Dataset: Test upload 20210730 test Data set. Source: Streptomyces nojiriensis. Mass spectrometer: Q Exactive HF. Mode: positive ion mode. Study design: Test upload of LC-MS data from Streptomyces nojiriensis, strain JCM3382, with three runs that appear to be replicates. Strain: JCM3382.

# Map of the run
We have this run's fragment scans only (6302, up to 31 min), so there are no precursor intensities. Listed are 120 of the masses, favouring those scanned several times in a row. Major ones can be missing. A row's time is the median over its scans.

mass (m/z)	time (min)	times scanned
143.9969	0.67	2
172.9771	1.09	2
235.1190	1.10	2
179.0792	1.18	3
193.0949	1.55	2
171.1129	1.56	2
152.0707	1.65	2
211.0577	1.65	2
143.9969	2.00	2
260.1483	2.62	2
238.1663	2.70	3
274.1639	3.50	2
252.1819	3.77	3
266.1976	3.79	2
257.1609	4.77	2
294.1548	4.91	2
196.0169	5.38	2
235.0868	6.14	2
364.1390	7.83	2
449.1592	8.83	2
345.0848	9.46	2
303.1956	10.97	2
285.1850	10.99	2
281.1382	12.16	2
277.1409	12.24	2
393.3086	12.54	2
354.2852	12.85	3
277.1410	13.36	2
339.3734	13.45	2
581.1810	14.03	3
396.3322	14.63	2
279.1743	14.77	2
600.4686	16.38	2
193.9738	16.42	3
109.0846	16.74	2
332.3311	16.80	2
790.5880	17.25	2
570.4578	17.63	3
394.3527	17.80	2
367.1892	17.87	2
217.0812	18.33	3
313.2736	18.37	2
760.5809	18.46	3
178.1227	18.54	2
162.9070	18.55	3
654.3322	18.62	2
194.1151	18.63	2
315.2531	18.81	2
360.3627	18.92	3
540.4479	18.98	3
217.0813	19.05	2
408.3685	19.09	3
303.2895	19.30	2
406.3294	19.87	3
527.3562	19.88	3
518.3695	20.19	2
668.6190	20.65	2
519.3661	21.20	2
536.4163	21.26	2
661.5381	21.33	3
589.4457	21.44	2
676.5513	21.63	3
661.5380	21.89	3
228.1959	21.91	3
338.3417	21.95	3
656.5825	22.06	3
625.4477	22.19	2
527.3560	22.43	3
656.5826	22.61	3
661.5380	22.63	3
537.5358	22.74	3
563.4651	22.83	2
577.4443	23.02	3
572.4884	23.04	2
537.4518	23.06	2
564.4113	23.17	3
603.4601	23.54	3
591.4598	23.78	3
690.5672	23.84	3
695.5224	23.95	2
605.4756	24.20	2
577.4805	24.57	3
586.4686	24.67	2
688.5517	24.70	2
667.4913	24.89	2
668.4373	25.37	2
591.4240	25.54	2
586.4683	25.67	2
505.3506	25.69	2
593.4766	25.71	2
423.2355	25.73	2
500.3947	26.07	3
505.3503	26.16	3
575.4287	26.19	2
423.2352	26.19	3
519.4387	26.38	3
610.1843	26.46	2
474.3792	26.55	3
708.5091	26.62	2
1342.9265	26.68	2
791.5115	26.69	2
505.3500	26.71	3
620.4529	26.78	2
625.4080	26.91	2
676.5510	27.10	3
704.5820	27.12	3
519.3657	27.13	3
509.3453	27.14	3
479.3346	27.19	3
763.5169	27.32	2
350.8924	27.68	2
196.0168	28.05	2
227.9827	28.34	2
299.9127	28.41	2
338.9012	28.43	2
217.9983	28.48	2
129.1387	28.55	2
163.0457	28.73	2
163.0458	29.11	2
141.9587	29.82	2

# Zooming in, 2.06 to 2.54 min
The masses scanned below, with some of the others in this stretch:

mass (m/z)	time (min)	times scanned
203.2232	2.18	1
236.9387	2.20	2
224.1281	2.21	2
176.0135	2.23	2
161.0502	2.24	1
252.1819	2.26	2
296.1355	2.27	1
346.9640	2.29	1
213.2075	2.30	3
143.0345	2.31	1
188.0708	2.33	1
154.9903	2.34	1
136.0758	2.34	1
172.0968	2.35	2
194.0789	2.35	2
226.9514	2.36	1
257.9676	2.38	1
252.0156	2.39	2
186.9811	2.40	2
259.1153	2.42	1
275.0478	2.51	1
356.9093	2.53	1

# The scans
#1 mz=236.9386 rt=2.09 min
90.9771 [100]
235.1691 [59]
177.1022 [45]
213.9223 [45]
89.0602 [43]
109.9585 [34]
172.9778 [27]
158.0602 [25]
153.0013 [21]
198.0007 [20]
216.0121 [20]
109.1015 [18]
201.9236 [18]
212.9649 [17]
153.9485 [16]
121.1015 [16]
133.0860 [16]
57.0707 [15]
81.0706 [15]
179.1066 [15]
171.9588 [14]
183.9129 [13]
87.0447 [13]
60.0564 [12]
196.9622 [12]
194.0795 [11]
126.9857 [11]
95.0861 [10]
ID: No formula scored well. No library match.

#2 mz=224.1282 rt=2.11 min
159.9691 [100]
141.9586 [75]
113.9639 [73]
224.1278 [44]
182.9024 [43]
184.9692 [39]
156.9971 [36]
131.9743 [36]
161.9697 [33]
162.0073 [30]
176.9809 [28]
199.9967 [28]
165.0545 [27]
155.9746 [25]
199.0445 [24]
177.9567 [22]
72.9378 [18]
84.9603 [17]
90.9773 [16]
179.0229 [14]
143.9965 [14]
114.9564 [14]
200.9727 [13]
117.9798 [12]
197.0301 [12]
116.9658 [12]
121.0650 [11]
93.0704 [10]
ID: Ion formula probably C12H18NO3+. This spectrum alone may not be enough to confirm it. Much of the strong signal is not assigned to this ion.

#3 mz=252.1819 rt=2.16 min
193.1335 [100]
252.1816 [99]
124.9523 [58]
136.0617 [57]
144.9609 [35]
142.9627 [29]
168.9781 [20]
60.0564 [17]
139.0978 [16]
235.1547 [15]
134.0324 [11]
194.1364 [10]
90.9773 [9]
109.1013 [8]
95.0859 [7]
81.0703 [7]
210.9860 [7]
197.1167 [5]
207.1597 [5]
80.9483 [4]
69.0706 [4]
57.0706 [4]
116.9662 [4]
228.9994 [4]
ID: Neutral losses: NH3 to 235.1547. Low-mass fragments fit 139.0978 C6H11N4+, 136.0617 C5H6N5+. Commonly read as 136.0617 (protonated adenine), though other structures fit. No formula scored well. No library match.

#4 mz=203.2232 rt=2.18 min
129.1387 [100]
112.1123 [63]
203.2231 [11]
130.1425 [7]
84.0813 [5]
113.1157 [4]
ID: [M+H]+ of Spermine (C10H26N4); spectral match. NCCCNCCCCNCCCN. Compound class: Organic nitrogen compounds > Organonitrogen compounds.
Fragment ions:
- m/z 84.0813 C5H10N+
- m/z 129.1387 C7H17N2+ (piece *CCCCNCCCN)
- m/z 203.2231 C10H27N4+ precursor

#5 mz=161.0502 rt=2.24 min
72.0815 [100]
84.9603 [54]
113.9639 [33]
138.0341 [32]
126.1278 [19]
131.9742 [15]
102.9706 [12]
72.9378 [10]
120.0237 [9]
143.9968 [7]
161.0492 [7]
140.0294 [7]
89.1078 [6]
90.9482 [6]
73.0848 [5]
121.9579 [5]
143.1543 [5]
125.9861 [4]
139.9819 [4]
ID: No formula scored well. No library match.

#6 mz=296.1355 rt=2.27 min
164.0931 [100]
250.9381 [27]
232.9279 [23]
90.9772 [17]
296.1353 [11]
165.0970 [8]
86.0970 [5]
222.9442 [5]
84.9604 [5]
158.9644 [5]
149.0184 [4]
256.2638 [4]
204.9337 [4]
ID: Ion C12H18N5O4+, likely [M+H]+ of C12H17N5O4; structure open. Likely class: Purine nucleosides.
Fragment ions:
- m/z 86.0970 C5H12N+
- m/z 164.0931 C7H10N5+
- m/z 296.1353 C12H18N5O4+ precursor
Chance of each structure for C12H17N5O4 [M+H]+:
- N6,N6-Dimethyladenosine, CN(C)c1ncnc2c1ncn2C1OC(CO)C(O)C1O: 0.11
- n6-ethyladenosine, CCNc1ncnc2c1ncn2C1OC(CO)C(O)C1O: 0.06
- not listed: 0.83

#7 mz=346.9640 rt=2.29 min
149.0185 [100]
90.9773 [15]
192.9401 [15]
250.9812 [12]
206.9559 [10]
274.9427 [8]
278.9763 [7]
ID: Likely inorganic or metal-containing ion.

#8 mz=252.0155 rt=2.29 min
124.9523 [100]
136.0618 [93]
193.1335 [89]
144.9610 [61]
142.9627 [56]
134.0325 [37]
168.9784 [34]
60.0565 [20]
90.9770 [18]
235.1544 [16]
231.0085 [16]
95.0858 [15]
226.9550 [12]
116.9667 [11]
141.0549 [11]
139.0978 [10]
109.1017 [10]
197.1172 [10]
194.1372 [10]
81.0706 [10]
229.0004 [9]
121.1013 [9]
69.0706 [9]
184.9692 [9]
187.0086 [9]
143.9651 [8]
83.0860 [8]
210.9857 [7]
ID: No formula scored well. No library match.

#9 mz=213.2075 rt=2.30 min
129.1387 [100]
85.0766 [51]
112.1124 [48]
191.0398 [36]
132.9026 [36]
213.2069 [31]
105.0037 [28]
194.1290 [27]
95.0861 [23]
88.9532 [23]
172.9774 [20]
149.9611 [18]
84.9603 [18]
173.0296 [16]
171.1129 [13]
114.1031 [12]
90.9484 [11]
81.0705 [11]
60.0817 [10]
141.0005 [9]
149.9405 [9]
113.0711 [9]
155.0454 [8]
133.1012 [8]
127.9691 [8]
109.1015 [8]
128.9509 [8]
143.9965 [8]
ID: Ion formula probably C11H25N4+.
Fragment ions:
- m/z 60.0817 C3H10N+
- m/z 81.0705 C6H9+
- m/z 85.0766 C4H9N2+
- m/z 95.0861 C7H11+
- m/z 109.1015 C8H13+
- m/z 112.1124 C7H14N+
- m/z 114.1031 C5H12N3+ loss of C6H13N
- m/z 129.1387 C7H17N2+ loss of C4H8N2
- m/z 213.2069 C11H25N4+ precursor

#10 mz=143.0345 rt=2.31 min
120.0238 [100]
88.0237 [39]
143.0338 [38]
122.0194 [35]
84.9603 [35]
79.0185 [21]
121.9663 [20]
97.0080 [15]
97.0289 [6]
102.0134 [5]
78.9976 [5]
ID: Neutral losses: CH2O2 + H2O to 79.0185. Low-mass fragments fit 97.0289 C5H5O2+, 79.0185 C5H3O+. No formula scored well. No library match.

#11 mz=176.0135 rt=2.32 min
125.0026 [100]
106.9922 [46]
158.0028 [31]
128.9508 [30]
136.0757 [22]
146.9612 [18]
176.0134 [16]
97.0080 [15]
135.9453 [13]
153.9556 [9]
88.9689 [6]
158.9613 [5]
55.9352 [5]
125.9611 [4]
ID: Neutral losses: H2O to 158.0028. No formula scored well. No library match.

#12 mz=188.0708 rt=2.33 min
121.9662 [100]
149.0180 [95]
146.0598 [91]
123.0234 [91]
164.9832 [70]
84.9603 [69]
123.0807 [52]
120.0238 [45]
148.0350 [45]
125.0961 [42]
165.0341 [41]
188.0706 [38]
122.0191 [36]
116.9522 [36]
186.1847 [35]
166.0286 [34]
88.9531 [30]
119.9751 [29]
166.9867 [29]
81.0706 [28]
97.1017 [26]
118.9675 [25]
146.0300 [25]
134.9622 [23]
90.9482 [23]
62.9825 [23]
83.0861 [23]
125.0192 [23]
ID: Ion formula probably C11H10NO2+. Much of the strong signal is not assigned to this ion.

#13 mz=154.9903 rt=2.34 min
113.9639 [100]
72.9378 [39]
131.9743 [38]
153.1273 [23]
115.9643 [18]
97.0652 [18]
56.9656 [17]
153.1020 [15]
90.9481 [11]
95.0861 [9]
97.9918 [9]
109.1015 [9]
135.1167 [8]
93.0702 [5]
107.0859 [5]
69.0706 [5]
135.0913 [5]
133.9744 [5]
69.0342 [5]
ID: Probably not a sample metabolite as such: iron adduct ion, FeC4H7N2O+.

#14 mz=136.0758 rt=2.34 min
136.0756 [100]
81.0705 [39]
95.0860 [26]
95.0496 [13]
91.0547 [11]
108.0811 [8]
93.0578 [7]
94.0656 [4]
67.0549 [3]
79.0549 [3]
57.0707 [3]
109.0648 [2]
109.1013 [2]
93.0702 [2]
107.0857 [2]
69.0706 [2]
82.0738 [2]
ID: Composition C8H10NO+; not identified further.
Fragment ions:
- m/z 67.0549 C5H7+ loss of C3H3NO
- m/z 69.0706 C5H9+ loss of C3HNO
- m/z 79.0549 C6H7+ loss of C2H3NO
- m/z 81.0705 C6H9+ loss of C2HNO
- m/z 91.0547 C7H7+ loss of CH3NO
- m/z 93.0578 C6H7N+•
- m/z 93.0702 C7H9+ loss of HNCO
- m/z 94.0656 C6H8N+ loss of C2H2O
- m/z 95.0496 C6H7O+ loss of C2H3N
- m/z 108.0811 C7H10N+ loss of CO
- m/z 109.0648 C7H9O+ loss of HCN
- m/z 136.0756 C8H10NO+ precursor

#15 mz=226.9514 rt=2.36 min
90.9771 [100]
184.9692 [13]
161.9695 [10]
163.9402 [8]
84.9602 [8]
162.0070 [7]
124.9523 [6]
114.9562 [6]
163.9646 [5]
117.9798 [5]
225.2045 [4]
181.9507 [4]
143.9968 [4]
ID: Likely salt cluster ion.

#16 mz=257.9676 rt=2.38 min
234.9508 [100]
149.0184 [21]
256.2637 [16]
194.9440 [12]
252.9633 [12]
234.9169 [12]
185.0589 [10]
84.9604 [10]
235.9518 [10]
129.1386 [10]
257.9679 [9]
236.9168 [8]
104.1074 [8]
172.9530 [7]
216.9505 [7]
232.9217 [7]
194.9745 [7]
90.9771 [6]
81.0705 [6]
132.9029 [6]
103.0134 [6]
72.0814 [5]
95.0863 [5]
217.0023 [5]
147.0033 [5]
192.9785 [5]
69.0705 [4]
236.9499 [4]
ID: No formula scored well. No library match.

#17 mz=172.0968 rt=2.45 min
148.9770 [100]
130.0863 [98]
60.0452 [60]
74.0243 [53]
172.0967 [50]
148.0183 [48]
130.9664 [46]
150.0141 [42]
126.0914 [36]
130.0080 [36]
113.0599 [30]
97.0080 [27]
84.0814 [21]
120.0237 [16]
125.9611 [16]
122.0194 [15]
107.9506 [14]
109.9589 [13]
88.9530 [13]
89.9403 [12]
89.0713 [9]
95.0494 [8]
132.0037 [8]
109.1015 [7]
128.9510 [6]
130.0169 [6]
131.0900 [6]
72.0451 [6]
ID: Ion formula probably C8H14NO3+. Much of the strong signal is not assigned to this ion.

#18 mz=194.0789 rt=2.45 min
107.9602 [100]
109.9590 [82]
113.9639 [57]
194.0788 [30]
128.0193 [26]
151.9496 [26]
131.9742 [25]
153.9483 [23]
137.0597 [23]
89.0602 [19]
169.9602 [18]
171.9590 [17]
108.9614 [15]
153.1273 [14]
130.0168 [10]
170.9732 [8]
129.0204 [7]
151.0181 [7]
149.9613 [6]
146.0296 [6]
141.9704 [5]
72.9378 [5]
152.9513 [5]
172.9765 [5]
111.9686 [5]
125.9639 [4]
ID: Ion formula probably C8H13NNaO3+. Another ion of the same compound would help confirm this. Much of the strong signal is not assigned to this ion.

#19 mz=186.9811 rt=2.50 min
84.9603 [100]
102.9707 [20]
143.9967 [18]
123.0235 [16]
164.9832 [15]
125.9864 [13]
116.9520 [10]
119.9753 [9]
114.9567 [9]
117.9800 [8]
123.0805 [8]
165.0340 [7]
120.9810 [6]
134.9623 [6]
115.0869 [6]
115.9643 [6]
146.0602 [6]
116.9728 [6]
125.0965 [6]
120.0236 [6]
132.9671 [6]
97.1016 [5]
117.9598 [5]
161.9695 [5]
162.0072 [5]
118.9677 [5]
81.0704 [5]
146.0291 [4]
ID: Likely inorganic or metal-containing ion.

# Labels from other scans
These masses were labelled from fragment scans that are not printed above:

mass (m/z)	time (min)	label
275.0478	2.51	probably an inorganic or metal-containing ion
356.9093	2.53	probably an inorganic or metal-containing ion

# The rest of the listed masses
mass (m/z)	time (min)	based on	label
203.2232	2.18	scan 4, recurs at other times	putatively Spermine, C10H26N4 [M+H]+ (perhaps background, or a peak's tail)
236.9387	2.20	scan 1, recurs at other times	unassigned (perhaps background, or a peak's tail)
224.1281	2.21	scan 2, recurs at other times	tentatively C12H18NO3+ (the spectrum may be mixed) (perhaps background, or a peak's tail)
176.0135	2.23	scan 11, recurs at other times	unassigned (perhaps background, or a peak's tail)
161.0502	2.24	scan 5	unassigned
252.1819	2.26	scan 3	unassigned
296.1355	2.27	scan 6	probably C12H17N5O4 [M+H]+
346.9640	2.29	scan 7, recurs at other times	probably an inorganic or metal-containing ion (perhaps background, or a peak's tail)
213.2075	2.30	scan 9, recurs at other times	tentatively C11H25N4+ (perhaps background, or a peak's tail)
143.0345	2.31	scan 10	unassigned
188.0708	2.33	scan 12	tentatively C11H10NO2+ (the spectrum may be mixed)
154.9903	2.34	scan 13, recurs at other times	probably an iron adduct ion (perhaps background, or a peak's tail)
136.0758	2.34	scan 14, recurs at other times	C8H10NO+ (perhaps background, or a peak's tail)
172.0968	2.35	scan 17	tentatively C8H14NO3+ (the spectrum may be mixed)
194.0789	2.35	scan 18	tentatively C8H13NNaO3+ (the spectrum may be mixed)
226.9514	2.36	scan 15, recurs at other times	probably a salt cluster ion (perhaps background, or a peak's tail)
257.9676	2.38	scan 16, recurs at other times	unassigned (perhaps background, or a peak's tail)
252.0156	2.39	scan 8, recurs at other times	unassigned (perhaps background, or a peak's tail)
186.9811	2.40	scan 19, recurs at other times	probably an inorganic or metal-containing ion (perhaps background, or a peak's tail)
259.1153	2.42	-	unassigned